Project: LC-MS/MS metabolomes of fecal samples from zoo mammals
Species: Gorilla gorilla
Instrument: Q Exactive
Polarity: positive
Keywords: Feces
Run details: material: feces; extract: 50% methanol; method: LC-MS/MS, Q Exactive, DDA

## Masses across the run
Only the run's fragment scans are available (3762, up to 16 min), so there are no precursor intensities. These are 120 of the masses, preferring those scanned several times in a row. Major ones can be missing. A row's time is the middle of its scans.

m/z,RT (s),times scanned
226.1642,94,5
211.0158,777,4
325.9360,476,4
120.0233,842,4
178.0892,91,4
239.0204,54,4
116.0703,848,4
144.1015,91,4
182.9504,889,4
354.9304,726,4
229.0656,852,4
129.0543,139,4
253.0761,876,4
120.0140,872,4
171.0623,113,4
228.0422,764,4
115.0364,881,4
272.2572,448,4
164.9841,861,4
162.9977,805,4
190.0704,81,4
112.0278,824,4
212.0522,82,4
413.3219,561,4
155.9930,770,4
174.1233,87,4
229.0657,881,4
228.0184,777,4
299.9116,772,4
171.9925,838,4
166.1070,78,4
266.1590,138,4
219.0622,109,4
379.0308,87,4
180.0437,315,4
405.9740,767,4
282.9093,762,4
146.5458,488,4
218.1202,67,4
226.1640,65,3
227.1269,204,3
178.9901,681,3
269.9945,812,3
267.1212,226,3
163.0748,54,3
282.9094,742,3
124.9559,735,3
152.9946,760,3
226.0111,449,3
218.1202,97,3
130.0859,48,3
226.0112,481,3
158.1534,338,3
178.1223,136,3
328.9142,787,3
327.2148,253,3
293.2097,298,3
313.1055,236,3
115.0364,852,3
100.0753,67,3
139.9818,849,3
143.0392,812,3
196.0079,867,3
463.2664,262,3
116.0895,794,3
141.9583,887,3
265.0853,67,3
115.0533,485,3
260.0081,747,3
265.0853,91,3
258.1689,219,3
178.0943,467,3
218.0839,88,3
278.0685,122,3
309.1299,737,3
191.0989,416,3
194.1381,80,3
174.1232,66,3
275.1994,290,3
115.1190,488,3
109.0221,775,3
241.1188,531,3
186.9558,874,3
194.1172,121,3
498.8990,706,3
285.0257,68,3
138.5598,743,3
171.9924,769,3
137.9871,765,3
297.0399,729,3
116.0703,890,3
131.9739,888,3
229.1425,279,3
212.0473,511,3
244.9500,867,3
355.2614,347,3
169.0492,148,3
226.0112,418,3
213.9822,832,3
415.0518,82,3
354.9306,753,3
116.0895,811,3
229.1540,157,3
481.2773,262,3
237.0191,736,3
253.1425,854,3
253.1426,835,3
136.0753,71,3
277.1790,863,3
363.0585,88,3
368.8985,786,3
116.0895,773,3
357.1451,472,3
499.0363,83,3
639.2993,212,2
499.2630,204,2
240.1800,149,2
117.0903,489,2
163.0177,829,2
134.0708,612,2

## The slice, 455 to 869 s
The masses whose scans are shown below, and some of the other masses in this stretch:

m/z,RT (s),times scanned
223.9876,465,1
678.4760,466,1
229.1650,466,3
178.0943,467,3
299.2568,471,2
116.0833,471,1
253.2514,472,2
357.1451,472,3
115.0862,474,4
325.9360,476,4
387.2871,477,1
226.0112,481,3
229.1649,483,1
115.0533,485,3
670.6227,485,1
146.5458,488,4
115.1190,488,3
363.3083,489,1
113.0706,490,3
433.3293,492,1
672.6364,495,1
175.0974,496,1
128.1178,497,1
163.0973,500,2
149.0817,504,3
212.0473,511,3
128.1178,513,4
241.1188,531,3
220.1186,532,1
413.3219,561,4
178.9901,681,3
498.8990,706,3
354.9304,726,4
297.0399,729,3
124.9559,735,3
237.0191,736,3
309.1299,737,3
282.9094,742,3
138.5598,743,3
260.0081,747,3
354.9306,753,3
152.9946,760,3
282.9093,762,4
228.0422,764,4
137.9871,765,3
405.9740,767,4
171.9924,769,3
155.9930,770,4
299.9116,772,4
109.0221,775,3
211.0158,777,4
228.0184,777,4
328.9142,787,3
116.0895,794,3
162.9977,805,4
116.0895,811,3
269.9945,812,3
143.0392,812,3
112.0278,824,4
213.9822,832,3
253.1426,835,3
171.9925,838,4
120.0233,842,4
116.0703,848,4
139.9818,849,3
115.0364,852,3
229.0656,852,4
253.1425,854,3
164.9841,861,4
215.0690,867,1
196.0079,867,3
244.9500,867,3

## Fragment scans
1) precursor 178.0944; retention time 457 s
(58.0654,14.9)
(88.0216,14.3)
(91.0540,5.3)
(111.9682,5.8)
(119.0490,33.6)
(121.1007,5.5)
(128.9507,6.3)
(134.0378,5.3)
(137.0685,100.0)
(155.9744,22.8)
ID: By mass alone: 58.0654 C3H8N+.

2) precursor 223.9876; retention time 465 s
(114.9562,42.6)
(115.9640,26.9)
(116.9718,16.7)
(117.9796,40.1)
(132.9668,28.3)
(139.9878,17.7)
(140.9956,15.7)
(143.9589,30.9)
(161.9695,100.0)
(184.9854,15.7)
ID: Reads as inorganic or metal-containing ion.

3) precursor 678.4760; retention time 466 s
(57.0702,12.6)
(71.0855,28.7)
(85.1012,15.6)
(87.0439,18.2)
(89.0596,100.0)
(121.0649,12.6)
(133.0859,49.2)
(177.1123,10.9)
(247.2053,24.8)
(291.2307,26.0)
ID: Likely formula C35H64O11 ([M+NH4]+, ion C35H68NO11+). Likely class: Phenol ethers.
Annotated peaks: 291.2307 C19H31O2+; 247.2053 C17H27O+; 177.1123 C8H17O4+; 133.0859 C6H13O3+; 121.0649 C8H9O+; 89.0596 C4H9O2+; 87.0439 C4H7O2+; 85.1012 C6H13+; 71.0855 C5H11+; 57.0702 C4H9+
Candidates for C35H64O11 [M+NH4]+, with the chance of each: CCCCCCCCCc1ccc(OCCOCCOCCOCCOCCOCCOCCOCCOCCOCCO)cc1 (0.29); CCCCCCC(C)(C)c1ccc(OCCOCCOCCOCCOCCOCCOCCOCCOCCOCCO)cc1 (0.14); CC(C)C(C)CC(C)(C)c1ccc(OCCOCCOCCOCCOCCOCCOCCOCCOCCOCCO)cc1 (0.06); CC(C)CCCCCCc1ccc(OCCOCCOCCOCCOCCOCCOCCOCCOCCOCCO)cc1 (0.03); not listed (0.48)

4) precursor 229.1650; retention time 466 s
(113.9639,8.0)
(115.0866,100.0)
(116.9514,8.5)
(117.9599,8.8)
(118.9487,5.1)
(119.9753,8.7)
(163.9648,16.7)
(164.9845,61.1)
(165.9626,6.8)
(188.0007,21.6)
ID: Composition C10H21N4O2+; not identified further.
Annotated peaks: 115.0866 C5H11N2O+ loss of C5H10N2O

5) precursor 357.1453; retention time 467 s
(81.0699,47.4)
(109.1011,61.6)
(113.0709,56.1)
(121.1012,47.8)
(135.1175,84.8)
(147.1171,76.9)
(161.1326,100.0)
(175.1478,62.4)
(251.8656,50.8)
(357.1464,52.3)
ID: By mass alone: 161.1326 C12H17+, 147.1171 C11H15+, 121.1012 C9H13+, 113.0709 C5H9N2O+, 109.1011 C8H13+, 81.0699 C6H9+.

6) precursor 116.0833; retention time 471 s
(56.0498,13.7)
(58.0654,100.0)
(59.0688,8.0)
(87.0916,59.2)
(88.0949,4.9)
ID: By mass alone: 58.0654 C3H8N+, 56.0498 C3H6N+.

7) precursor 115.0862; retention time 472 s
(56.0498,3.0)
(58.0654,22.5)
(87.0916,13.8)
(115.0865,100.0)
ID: Likely formula C5H10N2O ([M+H]+, ion C5H11N2O+).
Annotated peaks: 115.0865 C5H11N2O+ (precursor); 87.0916 C4H11N2+ loss of CO; 58.0654 C3H8N+ loss of C2H3NO; 56.0498 C3H6N+ loss of C2H5NO
Candidates for C5H10N2O [M+H]+, with the chance of each: 1,3-Dimethyl-2-imidazolidinone, CN1CCN(C)C1=O (0.34); 1-methylpiperazin-2-one, CN1CCNCC1=O (0.07); not listed (0.59)

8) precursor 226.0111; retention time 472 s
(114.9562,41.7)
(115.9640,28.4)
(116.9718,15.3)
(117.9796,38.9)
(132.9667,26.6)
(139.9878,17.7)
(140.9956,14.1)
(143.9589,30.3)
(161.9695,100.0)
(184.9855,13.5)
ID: Reads as inorganic or metal-containing ion.

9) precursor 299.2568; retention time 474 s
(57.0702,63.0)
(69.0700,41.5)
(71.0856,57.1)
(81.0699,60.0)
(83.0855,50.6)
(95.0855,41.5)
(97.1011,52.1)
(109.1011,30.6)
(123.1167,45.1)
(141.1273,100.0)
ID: Composition C18H35O3+; not identified further. Likely class: Fatty Acyls.
Annotated peaks: 141.1273 C9H17O+ loss of C9H18O2; 123.1167 C9H15+ loss of C9H20O3; 109.1011 C8H13+ loss of C10H22O3; 97.1011 C7H13+; 95.0855 C7H11+; 83.0855 C6H11+; 81.0699 C6H9+; 71.0856 C5H11+; 69.0700 C5H9+; 57.0702 C4H9+

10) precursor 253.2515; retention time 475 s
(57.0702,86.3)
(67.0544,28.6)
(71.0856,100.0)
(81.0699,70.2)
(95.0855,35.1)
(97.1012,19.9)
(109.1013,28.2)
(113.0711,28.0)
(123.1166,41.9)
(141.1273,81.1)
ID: Composition C17H33O+; not identified further.
Annotated peaks: 141.1273 C9H17O+ loss of C8H16; 123.1166 C9H15+ loss of C8H18O; 109.1013 C8H13+ loss of C9H20O; 97.1012 C7H13+ loss of C10H20O; 95.0855 C7H11+ loss of C10H22O; 81.0699 C6H9+ loss of C11H24O; 71.0856 C5H11+ loss of C12H22O; 67.0544 C5H7+ loss of C12H26O; 57.0702 C4H9+ loss of C13H24O

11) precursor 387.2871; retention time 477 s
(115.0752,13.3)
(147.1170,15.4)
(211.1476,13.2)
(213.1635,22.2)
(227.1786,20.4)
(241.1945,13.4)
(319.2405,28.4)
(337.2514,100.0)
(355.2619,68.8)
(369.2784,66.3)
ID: Composition C25H39O3+; not identified further. Likely class: Steroids and steroid derivatives.
Annotated peaks: 369.2784 C25H37O2+ loss of H2O; 355.2619 C24H35O2+ loss of CH4O; 337.2514 C24H33O+; 241.1945 C18H25+ loss of C7H14O3; 227.1786 C17H23+ loss of C8H16O3; 213.1635 C16H21+ loss of C9H18O3; 211.1476 C16H19+ loss of C9H20O3; 147.1170 C11H15+; 115.0752 C6H11O2+

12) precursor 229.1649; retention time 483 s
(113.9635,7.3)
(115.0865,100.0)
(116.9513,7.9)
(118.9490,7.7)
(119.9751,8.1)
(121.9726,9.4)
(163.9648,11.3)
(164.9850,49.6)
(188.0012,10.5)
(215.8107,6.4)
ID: Composition C10H21N4O2+; not identified further.
Annotated peaks: 115.0865 C5H11N2O+ loss of C5H10N2O

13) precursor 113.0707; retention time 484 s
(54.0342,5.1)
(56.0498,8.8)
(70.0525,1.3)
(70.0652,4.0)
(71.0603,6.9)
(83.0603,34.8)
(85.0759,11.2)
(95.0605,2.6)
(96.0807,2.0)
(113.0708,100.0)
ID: Composition C5H9N2O+; not identified further.
Annotated peaks: 113.0708 C5H9N2O+ (precursor); 95.0605 C5H7N2+ loss of H2O; 85.0759 C4H9N2+ loss of CO; 83.0603 C4H7N2+ loss of CH2O; 71.0603 C3H7N2+ loss of C2H2O; 70.0652 C4H8N+ loss of HNCO; 56.0498 C3H6N+ loss of C2H3NO; 54.0342 C3H4N+ loss of C2H5NO

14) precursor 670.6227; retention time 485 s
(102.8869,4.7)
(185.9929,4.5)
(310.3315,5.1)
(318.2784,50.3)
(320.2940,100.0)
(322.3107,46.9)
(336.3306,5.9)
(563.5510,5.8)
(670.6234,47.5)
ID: Tentative composition C41H82NO5+. What was isolated is the M+2 isotope of that ion.

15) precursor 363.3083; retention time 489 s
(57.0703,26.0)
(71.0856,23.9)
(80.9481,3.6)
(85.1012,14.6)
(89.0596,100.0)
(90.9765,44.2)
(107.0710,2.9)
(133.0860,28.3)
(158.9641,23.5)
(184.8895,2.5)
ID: [M+H]+ of C20H42O5; a weak lead is 3,6,9,12-Tetraoxatetracosan-1-ol, CCCCCCCCCCCCOCCOCCOCCOCCO or something close to it. Likely class: Organooxygen compounds.
Annotated peaks: 85.1012 C6H13+; 71.0856 C5H11+; 57.0703 C4H9+

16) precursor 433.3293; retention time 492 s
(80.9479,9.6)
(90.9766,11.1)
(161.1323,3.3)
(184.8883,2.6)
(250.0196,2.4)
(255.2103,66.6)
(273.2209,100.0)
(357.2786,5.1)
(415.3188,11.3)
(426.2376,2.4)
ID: Composition C27H45O4+; not identified further.
Annotated peaks: 415.3188 C27H43O3+ loss of H2O; 357.2786 C24H37O2+ loss of C3H8O2; 273.2209 C19H29O+ loss of C8H16O3; 255.2103 C19H27+ loss of C8H18O4

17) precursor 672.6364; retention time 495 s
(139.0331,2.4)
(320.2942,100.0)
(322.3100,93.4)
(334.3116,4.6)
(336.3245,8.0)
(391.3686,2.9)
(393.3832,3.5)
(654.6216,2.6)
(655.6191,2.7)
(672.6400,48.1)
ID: Formula candidates: C43H82N3O2+ 0.27.

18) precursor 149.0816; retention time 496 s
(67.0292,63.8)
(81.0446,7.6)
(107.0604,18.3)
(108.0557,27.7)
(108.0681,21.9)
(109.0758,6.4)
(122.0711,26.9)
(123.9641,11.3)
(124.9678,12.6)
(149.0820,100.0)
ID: Composition C7H9N4+; not identified further.
Annotated peaks: 149.0820 C7H9N4+ (precursor); 122.0711 C6H8N3+ loss of HCN; 109.0758 C6H9N2+ loss of CN2; 108.0681 C6H8N2+•; 108.0557 C5H6N3+ loss of C2H3N; 107.0604 C6H7N2+ loss of CH2N2; 81.0446 C4H5N2+ loss of C3H4N2; 67.0292 C3H3N2+ loss of C4H6N2

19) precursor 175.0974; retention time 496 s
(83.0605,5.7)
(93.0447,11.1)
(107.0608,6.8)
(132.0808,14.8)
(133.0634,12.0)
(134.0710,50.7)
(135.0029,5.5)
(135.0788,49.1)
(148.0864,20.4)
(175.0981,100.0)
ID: Composition C9H11N4+; not identified further.
Annotated peaks: 175.0981 C9H11N4+ (precursor); 148.0864 C8H10N3+ loss of HCN; 135.0788 C7H9N3+•; 134.0710 C7H8N3+ loss of C2H3N; 133.0634 C7H7N3+•; 107.0608 C6H7N2+ loss of C3H4N2; 93.0447 C5H5N2+ loss of C4H6N2; 83.0605 C4H7N2+ loss of C5H4N2

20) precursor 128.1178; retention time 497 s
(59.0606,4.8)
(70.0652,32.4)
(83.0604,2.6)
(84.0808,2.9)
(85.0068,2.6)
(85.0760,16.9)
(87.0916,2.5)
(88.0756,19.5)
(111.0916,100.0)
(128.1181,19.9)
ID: Composition C6H14N3+; not identified further.
Annotated peaks: 128.1181 C6H14N3+ (precursor); 111.0916 C6H11N2+ loss of NH3; 85.0760 C4H9N2+ loss of C2H5N; 70.0652 C4H8N+ loss of C2H6N2; 59.0606 C2H7N2+ loss of C4H7N
Candidates for C6H13N3 [M+H]+, with the chance of each: 2-(2-methyl-4,5-dihydroimidazol-1-yl)ethanamine, CC1=NCCN1CCN (0.23); (2-methyl-1,4,5,6-tetrahydropyrimidin-6-yl)methanamine, CC1=NCCC(CN)N1 (0.12); not listed (0.65)

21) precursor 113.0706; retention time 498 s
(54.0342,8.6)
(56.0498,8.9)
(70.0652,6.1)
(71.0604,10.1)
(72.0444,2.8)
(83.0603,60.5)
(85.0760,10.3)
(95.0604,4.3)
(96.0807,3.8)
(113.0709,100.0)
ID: Composition C5H9N2O+; not identified further.
Annotated peaks: 113.0709 C5H9N2O+ (precursor); 95.0604 C5H7N2+ loss of H2O; 85.0760 C4H9N2+ loss of CO; 83.0603 C4H7N2+ loss of CH2O; 72.0444 C3H6NO+ loss of C2H3N; 71.0604 C3H7N2+ loss of C2H2O; 70.0652 C4H8N+ loss of HNCO; 56.0498 C3H6N+ loss of C2H3NO; 54.0342 C3H4N+ loss of C2H5NO

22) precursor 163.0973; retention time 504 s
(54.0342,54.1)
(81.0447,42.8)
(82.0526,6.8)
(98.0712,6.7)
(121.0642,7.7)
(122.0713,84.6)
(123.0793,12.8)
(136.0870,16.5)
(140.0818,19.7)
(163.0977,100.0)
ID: Composition C8H11N4+; not identified further.
Annotated peaks: 163.0977 C8H11N4+ (precursor); 136.0870 C7H10N3+ loss of HCN; 123.0793 C6H9N3+•; 122.0713 C6H8N3+ loss of C2H3N; 98.0712 C4H8N3+ loss of C4H3N; 81.0447 C4H5N2+ loss of C4H6N2; 54.0342 C3H4N+ loss of C5H7N3

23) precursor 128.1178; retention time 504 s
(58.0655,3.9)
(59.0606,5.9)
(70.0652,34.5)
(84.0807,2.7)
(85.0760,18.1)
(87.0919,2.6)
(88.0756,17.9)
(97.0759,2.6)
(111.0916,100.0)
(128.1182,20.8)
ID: Composition C6H14N3+; not identified further.
Annotated peaks: 128.1182 C6H14N3+ (precursor); 111.0916 C6H11N2+ loss of NH3; 85.0760 C4H9N2+ loss of C2H5N; 70.0652 C4H8N+ loss of C2H6N2; 59.0606 C2H7N2+ loss of C4H7N
Candidates for C6H13N3 [M+H]+, with the chance of each: 2-(2-methyl-4,5-dihydroimidazol-1-yl)ethanamine, CC1=NCCN1CCN (0.10); not listed (0.90)

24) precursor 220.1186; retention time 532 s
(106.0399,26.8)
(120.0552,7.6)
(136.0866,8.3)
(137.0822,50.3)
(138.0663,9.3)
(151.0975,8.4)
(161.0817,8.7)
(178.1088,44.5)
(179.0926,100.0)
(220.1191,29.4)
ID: Composition C10H14N5O+; not identified further.
Annotated peaks: 220.1191 C10H14N5O+ (precursor); 179.0926 C8H11N4O+ loss of C2H3N; 178.1088 C8H12N5+ loss of C2H2O; 161.0817 C8H9N4+ loss of C2H5NO; 151.0975 C7H11N4+ loss of C3H3NO; 138.0663 C6H8N3O+ loss of C4H6N2; 137.0822 C6H9N4+ loss of C4H5NO; 136.0866 C7H10N3+ loss of C3H4N2O; 120.0552 C6H6N3+ loss of C4H8N2O; 106.0399 C5H4N3+ loss of C5H10N2O

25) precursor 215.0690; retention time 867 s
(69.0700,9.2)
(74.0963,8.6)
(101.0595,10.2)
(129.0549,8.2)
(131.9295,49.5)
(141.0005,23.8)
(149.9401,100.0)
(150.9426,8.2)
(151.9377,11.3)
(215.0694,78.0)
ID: By mass alone: 101.0595 C5H9O2+, 74.0963 C4H12N+, 69.0700 C5H9+.

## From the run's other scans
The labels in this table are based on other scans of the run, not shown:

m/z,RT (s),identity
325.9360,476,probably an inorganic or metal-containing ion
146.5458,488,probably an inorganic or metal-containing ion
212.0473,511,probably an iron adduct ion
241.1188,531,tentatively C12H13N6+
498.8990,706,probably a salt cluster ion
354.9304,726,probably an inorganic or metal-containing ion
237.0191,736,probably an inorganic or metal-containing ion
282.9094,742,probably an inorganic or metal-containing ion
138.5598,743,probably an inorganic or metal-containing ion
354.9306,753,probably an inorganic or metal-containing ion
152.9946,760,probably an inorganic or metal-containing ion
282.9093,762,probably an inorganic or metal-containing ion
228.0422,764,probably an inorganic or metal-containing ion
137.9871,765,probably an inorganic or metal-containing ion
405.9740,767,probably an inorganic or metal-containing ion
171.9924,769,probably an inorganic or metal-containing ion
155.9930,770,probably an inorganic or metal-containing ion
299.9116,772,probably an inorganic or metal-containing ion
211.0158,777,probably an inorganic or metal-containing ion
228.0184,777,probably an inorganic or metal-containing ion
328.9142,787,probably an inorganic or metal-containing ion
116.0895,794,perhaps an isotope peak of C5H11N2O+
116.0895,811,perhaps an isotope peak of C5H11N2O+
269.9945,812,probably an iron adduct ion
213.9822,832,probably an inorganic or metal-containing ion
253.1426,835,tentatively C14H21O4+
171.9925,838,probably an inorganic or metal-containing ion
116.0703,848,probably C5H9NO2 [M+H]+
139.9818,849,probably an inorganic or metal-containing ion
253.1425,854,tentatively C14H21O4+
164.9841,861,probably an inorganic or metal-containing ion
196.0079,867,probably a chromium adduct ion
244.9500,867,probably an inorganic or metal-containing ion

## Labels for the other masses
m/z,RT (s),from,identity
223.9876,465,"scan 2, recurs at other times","probably an inorganic or metal-containing ion (perhaps background, or a peak's tail)"
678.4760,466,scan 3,probably C35H64O11 [M+NH4]+
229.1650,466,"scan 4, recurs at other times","C10H21N4O2+ (perhaps background, or a peak's tail)"
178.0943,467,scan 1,not assigned
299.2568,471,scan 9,C18H35O3+
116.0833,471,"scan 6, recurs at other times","not assigned (perhaps background, or a peak's tail)"
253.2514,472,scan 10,C17H33O+
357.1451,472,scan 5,not assigned
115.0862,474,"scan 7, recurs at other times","probably C5H10N2O [M+H]+ (perhaps background, or a peak's tail)"
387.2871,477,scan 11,C25H39O3+
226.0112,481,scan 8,probably an inorganic or metal-containing ion
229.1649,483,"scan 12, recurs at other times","C10H21N4O2+ (perhaps background, or a peak's tail)"
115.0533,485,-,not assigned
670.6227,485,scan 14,perhaps an isotope peak of C41H82NO5+
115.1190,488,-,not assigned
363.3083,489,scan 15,"tentatively 3,6,9,12-Tetraoxatetracosan-1-ol or an isomer, C20H42O5 [M+H]+, usually a lab contaminant"
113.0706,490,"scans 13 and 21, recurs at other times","C5H9N2O+ (perhaps background, or a peak's tail)"
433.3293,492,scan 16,C27H45O4+
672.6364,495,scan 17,not assigned
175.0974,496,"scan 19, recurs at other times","C9H11N4+ (perhaps background, or a peak's tail)"
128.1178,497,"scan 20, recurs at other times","C6H14N3+ (perhaps background, or a peak's tail)"
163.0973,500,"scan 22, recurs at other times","C8H11N4+ (perhaps background, or a peak's tail)"
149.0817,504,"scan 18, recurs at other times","C7H9N4+ (perhaps background, or a peak's tail)"
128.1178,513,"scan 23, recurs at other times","C6H14N3+ (perhaps background, or a peak's tail)"
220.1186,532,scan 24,C10H14N5O+
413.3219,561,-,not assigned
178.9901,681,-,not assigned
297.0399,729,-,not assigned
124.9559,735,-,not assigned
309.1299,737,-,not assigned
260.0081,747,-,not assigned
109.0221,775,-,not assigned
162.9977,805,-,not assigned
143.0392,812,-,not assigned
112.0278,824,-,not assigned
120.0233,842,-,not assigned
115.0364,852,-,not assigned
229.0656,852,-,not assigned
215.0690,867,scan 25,not assigned